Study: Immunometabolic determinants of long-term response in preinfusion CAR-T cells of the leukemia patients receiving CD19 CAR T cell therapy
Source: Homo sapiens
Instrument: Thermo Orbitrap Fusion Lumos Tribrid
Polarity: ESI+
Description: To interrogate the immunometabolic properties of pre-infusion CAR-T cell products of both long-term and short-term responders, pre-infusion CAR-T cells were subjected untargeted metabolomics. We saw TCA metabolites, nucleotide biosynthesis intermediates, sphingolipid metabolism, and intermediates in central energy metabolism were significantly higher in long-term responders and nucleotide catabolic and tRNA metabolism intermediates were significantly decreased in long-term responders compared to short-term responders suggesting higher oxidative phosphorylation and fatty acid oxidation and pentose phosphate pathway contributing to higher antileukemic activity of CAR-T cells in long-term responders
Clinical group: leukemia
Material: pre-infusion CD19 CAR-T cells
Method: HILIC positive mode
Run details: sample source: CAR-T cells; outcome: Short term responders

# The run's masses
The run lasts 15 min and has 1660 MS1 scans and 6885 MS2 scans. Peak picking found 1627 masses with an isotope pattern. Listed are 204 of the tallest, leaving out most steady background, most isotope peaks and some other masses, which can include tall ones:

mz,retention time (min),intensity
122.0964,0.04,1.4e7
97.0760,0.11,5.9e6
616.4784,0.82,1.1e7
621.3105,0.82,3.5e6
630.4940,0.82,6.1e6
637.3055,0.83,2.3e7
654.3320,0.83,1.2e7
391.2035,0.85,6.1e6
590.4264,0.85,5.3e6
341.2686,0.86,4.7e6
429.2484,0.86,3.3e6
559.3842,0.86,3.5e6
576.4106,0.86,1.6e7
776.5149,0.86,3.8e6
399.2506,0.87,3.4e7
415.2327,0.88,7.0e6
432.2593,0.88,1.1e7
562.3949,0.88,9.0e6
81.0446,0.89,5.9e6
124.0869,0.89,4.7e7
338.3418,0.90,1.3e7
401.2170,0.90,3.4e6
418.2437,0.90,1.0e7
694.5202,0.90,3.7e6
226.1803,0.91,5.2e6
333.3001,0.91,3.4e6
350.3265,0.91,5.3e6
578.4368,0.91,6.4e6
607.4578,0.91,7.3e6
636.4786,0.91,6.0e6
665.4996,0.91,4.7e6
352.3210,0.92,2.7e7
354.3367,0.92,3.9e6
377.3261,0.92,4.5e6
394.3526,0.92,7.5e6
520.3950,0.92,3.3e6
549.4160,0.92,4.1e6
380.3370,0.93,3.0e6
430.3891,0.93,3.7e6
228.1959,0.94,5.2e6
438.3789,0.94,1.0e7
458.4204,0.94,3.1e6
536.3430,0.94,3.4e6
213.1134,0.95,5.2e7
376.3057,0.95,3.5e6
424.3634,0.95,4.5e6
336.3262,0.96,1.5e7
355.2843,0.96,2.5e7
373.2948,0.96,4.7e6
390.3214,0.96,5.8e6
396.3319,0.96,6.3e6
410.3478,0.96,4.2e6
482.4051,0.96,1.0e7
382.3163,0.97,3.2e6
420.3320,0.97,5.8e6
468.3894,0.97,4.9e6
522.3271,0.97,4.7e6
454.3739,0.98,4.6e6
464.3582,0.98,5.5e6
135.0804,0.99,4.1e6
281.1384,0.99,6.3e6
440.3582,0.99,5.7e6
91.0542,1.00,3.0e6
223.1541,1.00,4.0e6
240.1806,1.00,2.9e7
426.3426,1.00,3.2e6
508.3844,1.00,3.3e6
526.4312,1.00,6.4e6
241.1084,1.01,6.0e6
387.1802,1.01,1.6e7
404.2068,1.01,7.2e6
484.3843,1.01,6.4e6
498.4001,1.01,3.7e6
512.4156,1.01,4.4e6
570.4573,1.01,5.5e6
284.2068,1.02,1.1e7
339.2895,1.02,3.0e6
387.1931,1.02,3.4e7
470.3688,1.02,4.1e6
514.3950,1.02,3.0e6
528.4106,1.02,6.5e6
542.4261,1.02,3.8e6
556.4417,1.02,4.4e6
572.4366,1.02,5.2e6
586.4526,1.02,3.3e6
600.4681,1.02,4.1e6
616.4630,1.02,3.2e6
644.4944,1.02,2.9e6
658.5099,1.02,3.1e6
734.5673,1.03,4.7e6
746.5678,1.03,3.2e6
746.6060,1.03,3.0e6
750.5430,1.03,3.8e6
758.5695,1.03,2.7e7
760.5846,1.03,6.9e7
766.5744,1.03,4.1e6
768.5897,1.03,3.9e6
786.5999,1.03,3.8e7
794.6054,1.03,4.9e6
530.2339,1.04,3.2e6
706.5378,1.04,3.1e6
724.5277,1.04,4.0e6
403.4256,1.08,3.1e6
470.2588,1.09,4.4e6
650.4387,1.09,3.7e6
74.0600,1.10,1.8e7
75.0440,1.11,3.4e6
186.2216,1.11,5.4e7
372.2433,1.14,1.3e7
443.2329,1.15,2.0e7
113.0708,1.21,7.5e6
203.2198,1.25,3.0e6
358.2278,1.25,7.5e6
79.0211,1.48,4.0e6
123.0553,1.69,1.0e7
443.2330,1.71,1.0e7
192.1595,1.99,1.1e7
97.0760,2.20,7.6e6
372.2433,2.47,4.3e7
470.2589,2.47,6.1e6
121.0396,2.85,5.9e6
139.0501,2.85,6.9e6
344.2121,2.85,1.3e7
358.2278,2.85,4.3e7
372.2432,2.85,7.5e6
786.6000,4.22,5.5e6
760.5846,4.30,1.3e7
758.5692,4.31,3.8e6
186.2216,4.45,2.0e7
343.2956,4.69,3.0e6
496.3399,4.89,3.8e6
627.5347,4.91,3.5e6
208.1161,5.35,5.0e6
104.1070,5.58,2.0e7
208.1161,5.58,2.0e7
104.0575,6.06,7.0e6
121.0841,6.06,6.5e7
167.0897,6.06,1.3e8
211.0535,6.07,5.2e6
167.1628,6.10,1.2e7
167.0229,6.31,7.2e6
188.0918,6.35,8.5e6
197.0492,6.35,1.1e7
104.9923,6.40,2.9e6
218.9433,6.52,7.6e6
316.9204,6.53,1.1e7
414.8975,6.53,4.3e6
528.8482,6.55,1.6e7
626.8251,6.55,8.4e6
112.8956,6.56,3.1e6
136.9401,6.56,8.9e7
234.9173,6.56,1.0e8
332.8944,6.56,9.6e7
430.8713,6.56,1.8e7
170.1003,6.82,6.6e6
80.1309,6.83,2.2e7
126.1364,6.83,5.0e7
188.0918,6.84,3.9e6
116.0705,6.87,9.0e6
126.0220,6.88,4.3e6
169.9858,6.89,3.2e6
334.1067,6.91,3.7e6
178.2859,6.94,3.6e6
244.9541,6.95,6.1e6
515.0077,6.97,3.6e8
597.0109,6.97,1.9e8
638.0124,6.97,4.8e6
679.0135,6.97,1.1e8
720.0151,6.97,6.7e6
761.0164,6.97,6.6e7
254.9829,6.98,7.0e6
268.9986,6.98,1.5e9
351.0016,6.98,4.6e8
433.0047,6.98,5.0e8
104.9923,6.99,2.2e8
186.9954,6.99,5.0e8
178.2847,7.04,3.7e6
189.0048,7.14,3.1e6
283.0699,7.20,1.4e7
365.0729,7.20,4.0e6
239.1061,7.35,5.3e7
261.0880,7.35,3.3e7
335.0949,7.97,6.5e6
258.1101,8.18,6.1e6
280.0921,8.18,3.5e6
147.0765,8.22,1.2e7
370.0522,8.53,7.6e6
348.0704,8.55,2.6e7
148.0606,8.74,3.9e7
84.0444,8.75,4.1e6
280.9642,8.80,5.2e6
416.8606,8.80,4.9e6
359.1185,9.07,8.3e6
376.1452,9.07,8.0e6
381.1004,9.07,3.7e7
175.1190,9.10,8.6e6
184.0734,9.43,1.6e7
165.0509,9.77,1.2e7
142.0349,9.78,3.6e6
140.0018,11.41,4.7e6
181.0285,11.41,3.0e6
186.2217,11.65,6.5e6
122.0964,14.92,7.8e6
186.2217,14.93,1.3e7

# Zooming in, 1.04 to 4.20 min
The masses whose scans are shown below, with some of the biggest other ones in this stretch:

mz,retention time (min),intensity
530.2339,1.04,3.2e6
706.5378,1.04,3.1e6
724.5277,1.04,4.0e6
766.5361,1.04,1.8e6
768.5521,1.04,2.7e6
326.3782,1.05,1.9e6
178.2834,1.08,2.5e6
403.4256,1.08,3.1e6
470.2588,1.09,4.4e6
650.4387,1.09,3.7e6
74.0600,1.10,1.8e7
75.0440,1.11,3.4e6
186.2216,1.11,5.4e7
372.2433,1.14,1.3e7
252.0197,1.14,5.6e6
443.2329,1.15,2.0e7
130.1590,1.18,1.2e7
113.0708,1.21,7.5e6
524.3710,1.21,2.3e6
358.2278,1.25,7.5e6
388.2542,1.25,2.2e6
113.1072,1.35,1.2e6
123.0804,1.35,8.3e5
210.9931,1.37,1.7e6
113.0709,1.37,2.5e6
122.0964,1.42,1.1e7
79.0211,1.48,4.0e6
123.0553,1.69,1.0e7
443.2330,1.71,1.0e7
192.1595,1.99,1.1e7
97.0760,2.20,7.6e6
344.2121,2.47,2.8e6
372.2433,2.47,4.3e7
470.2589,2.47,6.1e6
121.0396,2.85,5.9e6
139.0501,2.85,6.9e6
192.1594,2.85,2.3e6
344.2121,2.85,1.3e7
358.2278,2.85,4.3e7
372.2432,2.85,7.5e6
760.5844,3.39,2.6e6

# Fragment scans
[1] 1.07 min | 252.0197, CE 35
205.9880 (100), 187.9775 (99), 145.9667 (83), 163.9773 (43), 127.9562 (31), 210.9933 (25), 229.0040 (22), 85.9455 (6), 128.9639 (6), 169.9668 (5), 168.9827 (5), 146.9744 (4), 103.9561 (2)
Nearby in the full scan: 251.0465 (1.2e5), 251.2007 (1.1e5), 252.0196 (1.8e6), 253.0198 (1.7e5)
Reads as inorganic or metal-containing ion.

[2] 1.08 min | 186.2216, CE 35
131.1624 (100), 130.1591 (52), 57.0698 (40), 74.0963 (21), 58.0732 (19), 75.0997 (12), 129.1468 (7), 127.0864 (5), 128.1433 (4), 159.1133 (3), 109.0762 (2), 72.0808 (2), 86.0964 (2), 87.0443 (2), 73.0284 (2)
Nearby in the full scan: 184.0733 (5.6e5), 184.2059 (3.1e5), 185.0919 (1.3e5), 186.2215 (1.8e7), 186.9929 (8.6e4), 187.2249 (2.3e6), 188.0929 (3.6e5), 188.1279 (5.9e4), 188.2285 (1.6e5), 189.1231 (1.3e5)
The ion is C12H28N+. Some main peaks are unassigned, so the spectrum may be mixed.

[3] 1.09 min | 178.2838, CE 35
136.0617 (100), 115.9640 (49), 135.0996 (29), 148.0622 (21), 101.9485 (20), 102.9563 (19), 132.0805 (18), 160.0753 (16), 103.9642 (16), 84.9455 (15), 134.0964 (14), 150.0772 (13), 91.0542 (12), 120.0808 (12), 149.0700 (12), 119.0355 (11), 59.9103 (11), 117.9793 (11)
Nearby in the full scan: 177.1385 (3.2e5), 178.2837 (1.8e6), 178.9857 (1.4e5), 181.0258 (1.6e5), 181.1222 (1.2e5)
No annotation.

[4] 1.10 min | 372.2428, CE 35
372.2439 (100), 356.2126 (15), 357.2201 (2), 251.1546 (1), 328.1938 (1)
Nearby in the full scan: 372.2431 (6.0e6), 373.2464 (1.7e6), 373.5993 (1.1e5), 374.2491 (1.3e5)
[M]+ of C25H30N3, probably Gentian violet cation, CN(C)c1ccc(C(=C2C=CC(=[N+](C)C)C=C2)c2ccc(N(C)C)cc2)cc1. Likely class: Benzene and substituted derivatives.
Peaks: 251.1546 C17H19N2+ (C8H11N lost) | 356.2126 C24H26N3+ (CH4 lost) | 357.2201 C24H27N3+• | 372.2439 precursor
Structure candidates, most likely first: Gentian violet cation, CN(C)c1ccc(C(=C2C=CC(=[N+](C)C)C=C2)c2ccc(N(C)C)cc2)cc1 as [M]+: 0.89 | methylrosaniline, CN(C)c1ccc(C(O)(c2ccc(N(C)C)cc2)c2ccc(N(C)C)cc2)cc1 as [M+H-H2O]+: 0.04 | other: 0.07

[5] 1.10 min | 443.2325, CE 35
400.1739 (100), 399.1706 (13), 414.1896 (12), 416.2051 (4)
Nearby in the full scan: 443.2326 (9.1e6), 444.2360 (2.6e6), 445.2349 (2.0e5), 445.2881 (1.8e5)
Tentative composition C28H31N2O3+. Some main peaks are unassigned, so the spectrum may be mixed.

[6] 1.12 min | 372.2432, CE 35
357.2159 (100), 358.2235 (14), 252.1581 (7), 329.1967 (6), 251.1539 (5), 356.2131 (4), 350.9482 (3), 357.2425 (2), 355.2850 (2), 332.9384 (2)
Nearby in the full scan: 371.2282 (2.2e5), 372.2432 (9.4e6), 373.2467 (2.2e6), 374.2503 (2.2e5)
The ion is C25H30N3+. Some main peaks are unassigned, so the spectrum may be mixed.

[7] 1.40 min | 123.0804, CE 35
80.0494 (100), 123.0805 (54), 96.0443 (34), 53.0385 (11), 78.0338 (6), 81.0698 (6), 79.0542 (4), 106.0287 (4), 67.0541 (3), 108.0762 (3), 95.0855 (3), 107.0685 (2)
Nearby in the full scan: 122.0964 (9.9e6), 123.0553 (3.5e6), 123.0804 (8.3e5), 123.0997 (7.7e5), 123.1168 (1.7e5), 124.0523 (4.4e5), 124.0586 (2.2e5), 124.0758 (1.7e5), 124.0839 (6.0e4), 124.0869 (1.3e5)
Tentative composition C8H11O+. This spectrum alone may not be enough to confirm it. The spectrum may be mixed.

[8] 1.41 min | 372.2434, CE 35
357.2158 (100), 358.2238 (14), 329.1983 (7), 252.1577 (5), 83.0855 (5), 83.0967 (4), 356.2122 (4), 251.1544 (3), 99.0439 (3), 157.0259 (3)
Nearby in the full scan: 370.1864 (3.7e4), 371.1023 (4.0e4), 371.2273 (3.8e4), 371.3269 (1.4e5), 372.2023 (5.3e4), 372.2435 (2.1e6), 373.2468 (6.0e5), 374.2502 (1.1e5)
The ion is C25H30N3+. Some main peaks are unassigned, so the spectrum may be mixed.

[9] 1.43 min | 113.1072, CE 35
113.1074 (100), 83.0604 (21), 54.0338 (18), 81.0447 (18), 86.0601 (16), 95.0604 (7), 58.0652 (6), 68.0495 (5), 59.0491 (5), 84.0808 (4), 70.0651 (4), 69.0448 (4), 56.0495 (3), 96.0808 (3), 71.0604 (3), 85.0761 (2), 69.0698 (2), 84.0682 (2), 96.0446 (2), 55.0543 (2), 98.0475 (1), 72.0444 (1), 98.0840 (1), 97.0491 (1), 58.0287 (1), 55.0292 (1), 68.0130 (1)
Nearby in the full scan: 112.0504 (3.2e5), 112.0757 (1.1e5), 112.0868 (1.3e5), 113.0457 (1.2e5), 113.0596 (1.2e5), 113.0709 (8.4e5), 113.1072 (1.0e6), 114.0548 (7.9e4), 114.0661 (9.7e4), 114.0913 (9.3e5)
[M+H]+ of C6H12N2; a weak lead is 1,4-Diazabicyclo[2.2.2]octane, C1CN2CCN1CC2 or something close to it. The spectrum may be mixed.
Peaks: 54.0338 C3H4N+ (C3H9N lost) | 55.0543 C4H7+ (C2H6N2 lost) | 56.0495 C3H6N+ (C3H7N lost) | 58.0652 C3H8N+ (C3H5N lost) | 68.0495 C4H6N+ (C2H7N lost) | 69.0448 C3H5N2+ (C3H8 lost) | 69.0698 C5H9+ (CH4N2 lost) | 70.0651 C4H8N+ (C2H5N lost) | 71.0604 C3H7N2+ (C3H6 lost) | 83.0604 C4H7N2+ (C2H6 lost) | 84.0808 C5H10N+ (CH3N lost) | 85.0761 C4H9N2+ (C2H4 lost) | 96.0808 C6H10N+ (NH3 lost) | 113.1074 precursor
Structure candidates for C6H12N2 [M+H]+, most likely first: 1,4-Diazabicyclo[2.2.2]octane, C1CN2CCN1CC2: 0.39 | other: 0.61

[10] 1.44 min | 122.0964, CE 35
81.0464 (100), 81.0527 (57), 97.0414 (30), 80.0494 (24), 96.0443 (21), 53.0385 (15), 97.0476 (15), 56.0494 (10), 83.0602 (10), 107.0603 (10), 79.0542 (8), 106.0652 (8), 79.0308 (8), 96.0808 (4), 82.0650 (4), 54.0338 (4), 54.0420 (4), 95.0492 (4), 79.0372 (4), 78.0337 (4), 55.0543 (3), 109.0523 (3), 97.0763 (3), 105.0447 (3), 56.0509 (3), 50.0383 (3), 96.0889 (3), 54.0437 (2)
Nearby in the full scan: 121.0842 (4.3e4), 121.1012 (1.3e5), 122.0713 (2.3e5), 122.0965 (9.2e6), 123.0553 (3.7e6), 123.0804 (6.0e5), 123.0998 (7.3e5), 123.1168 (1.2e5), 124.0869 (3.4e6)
The ion is C8H12N+. This scan alone may not settle the call. Some main peaks are unassigned, so the spectrum may be mixed.

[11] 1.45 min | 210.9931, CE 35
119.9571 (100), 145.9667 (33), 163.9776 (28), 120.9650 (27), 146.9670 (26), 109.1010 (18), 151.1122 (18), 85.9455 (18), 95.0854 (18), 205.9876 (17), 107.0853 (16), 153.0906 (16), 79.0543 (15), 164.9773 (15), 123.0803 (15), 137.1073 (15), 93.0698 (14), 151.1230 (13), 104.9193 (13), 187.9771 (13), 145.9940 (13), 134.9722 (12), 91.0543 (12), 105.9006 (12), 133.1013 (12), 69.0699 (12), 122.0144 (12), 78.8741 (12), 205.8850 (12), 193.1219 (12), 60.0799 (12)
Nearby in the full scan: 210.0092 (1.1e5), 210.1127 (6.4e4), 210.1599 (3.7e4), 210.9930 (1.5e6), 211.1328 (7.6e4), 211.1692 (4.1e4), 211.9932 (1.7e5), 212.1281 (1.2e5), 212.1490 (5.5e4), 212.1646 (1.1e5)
Reads as inorganic or metal-containing ion. This scan alone may not settle the call.

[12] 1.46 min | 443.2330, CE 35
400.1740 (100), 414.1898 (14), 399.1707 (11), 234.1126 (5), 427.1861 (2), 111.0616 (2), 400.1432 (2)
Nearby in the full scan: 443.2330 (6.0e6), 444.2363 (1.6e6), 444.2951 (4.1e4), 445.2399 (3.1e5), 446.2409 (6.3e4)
Tentative composition C28H31N2O3+. Some main peaks are unassigned, so the spectrum may be mixed.

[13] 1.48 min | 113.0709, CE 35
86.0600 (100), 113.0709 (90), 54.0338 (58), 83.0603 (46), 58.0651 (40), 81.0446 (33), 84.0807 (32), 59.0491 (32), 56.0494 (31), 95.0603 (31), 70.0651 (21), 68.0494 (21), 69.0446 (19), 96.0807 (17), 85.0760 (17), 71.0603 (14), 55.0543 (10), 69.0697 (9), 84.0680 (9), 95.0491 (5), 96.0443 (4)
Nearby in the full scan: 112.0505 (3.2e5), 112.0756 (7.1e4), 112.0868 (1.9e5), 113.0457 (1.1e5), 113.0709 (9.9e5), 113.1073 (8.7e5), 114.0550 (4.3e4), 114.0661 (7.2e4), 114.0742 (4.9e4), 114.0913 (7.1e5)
Likely formula C5H8N2O ([M+H]+, ion C5H9N2O+). The spectrum may be mixed.
Peaks: 54.0338 C3H4N+ (C2H5NO lost) | 55.0543 C4H7+ (CH2N2O lost) | 56.0494 C3H6N+ (C2H3NO lost) | 58.0651 C3H8N+ (C2HNO lost) | 59.0491 C3H7O+ (C2H2N2 lost) | 68.0494 C4H6N+ (CH3NO lost) | 69.0446 C3H5N2+ (C2H4O lost) | 70.0651 C4H8N+ (HNCO lost) | 71.0603 C3H7N2+ (C2H2O lost) | 81.0446 C4H5N2+ (CH4O lost) | 83.0603 C4H7N2+ (CH2O lost) | 85.0760 C4H9N2+ (CO lost) | 86.0600 C4H8NO+ (HCN lost) | 95.0603 C5H7N2+ (H2O lost) | 96.0443 C5H6NO+ (NH3 lost) | 113.0709 precursor

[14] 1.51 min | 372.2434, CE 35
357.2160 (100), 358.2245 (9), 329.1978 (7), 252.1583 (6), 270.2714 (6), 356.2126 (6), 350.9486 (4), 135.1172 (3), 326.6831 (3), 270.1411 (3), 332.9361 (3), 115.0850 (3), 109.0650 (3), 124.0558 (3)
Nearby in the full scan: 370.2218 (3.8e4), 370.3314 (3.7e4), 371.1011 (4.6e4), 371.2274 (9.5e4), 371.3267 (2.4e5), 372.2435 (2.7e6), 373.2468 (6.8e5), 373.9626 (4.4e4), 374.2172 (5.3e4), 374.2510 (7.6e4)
The ion is C25H30N3+. Some main peaks are unassigned, so the spectrum may be mixed.

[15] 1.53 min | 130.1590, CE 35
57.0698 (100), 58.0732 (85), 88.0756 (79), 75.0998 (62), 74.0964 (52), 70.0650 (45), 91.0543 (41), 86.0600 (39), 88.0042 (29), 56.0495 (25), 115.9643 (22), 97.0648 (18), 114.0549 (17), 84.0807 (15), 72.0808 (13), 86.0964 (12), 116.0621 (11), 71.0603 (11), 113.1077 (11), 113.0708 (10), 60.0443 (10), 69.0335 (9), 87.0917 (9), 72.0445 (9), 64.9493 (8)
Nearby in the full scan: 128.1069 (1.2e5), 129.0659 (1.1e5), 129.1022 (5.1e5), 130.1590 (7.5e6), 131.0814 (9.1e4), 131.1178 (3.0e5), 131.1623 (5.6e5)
The ion is C8H20N+. Possibly formed in the source. Some main peaks are unassigned, so the spectrum may be mixed.

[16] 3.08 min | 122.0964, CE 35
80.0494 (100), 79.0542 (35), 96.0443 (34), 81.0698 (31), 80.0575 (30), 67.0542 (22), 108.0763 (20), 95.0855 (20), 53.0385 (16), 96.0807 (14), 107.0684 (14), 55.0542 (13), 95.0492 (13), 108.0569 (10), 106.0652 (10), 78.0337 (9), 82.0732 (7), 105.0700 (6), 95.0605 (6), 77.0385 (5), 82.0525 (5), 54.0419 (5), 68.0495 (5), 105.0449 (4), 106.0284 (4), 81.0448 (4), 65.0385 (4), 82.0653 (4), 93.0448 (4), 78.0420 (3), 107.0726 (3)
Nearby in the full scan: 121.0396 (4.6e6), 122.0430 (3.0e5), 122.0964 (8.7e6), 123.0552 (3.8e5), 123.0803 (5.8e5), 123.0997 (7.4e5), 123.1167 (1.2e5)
The ion is C8H12N+.
Peaks: 53.0385 C4H5+ (C4H7N lost) | 55.0542 C4H7+ (C4H5N lost) | 67.0542 C5H7+ (C3H5N lost) | 68.0495 C4H6N+ (C4H6 lost) | 77.0385 C6H5+ (C2H7N lost) | 78.0337 C5H4N+ (C3H8 lost) | 79.0542 C6H7+ (C2H5N lost) | 80.0494 C5H6N+ (C3H6 lost) | 81.0698 C6H9+ (C2H3N lost) | 95.0855 C7H11+ (HCN lost) | 96.0807 C6H10N+ (C2H2 lost) | 105.0700 C8H9+ (NH3 lost) | 106.0652 C7H8N+ (CH4 lost)

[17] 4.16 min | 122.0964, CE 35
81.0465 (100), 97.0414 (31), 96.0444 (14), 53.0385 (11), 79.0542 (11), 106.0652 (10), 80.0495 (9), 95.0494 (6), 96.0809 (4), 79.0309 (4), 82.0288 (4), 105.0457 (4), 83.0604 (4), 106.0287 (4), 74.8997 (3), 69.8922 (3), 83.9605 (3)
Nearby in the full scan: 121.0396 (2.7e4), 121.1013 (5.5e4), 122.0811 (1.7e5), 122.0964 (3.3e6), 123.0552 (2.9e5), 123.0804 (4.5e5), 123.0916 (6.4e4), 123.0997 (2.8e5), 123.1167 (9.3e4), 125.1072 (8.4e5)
The ion is C8H12N+. This scan alone may not settle the call. Some main peaks are unassigned, so the spectrum may be mixed.

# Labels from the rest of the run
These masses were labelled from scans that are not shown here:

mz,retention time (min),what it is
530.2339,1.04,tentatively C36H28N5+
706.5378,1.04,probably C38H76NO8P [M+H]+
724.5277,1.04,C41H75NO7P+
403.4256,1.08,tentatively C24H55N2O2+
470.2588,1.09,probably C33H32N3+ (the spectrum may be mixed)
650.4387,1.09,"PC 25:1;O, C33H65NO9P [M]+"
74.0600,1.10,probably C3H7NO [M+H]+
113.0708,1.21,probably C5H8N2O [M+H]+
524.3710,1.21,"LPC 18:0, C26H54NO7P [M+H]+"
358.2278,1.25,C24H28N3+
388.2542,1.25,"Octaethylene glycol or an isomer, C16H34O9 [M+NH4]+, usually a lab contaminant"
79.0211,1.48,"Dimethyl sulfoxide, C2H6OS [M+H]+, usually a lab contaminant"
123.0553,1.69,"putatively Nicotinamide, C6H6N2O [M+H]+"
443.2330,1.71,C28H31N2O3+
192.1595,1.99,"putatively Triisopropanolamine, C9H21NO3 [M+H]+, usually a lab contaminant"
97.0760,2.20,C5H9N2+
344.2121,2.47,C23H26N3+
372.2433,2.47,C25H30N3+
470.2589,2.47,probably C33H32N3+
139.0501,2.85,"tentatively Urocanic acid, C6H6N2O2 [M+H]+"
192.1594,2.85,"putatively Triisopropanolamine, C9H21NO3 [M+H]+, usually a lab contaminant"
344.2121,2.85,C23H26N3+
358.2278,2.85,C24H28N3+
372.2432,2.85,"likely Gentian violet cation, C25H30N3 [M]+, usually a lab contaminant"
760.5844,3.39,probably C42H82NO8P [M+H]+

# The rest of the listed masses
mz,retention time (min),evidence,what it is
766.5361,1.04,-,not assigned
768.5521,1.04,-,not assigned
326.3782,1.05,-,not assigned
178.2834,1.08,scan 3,not assigned
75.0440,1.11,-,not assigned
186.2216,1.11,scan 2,probably C12H28N+ (the spectrum may be mixed)
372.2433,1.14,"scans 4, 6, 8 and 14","likely Gentian violet cation, C25H30N3 [M]+, usually a lab contaminant"
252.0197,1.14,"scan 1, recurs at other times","probably an inorganic or metal-containing ion (perhaps background, or a peak's tail)"
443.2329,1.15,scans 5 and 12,tentatively C28H31N2O3+ (the spectrum may be mixed)
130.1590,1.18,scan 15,probably C8H20N+ (the spectrum may be mixed)
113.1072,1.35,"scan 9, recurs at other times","tentatively 1,4-Diazabicyclo[2.2.2]octane or an isomer, C6H12N2 [M+H]+ (the spectrum may be mixed), usually a lab contaminant (perhaps background, or a peak's tail)"
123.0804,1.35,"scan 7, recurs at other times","tentatively C8H11O+ (the spectrum may be mixed) (perhaps background, or a peak's tail)"
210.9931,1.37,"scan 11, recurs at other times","probably an inorganic or metal-containing ion (perhaps background, or a peak's tail)"
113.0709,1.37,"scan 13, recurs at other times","probably C5H8N2O [M+H]+ (the spectrum may be mixed) (perhaps background, or a peak's tail)"
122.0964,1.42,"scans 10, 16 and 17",probably C8H12N+ (the spectrum may be mixed)
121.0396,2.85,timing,probably [M+H-H2O]+ of the molecule that gives 139.0501 (tentatively Urocanic acid)

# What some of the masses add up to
- At 2.85 min, 2 masses probably come from one molecule, tentatively Urocanic acid (C6H6N2O2): 139.0501 [M+H]+ and 121.0396 [M+H-H2O]+.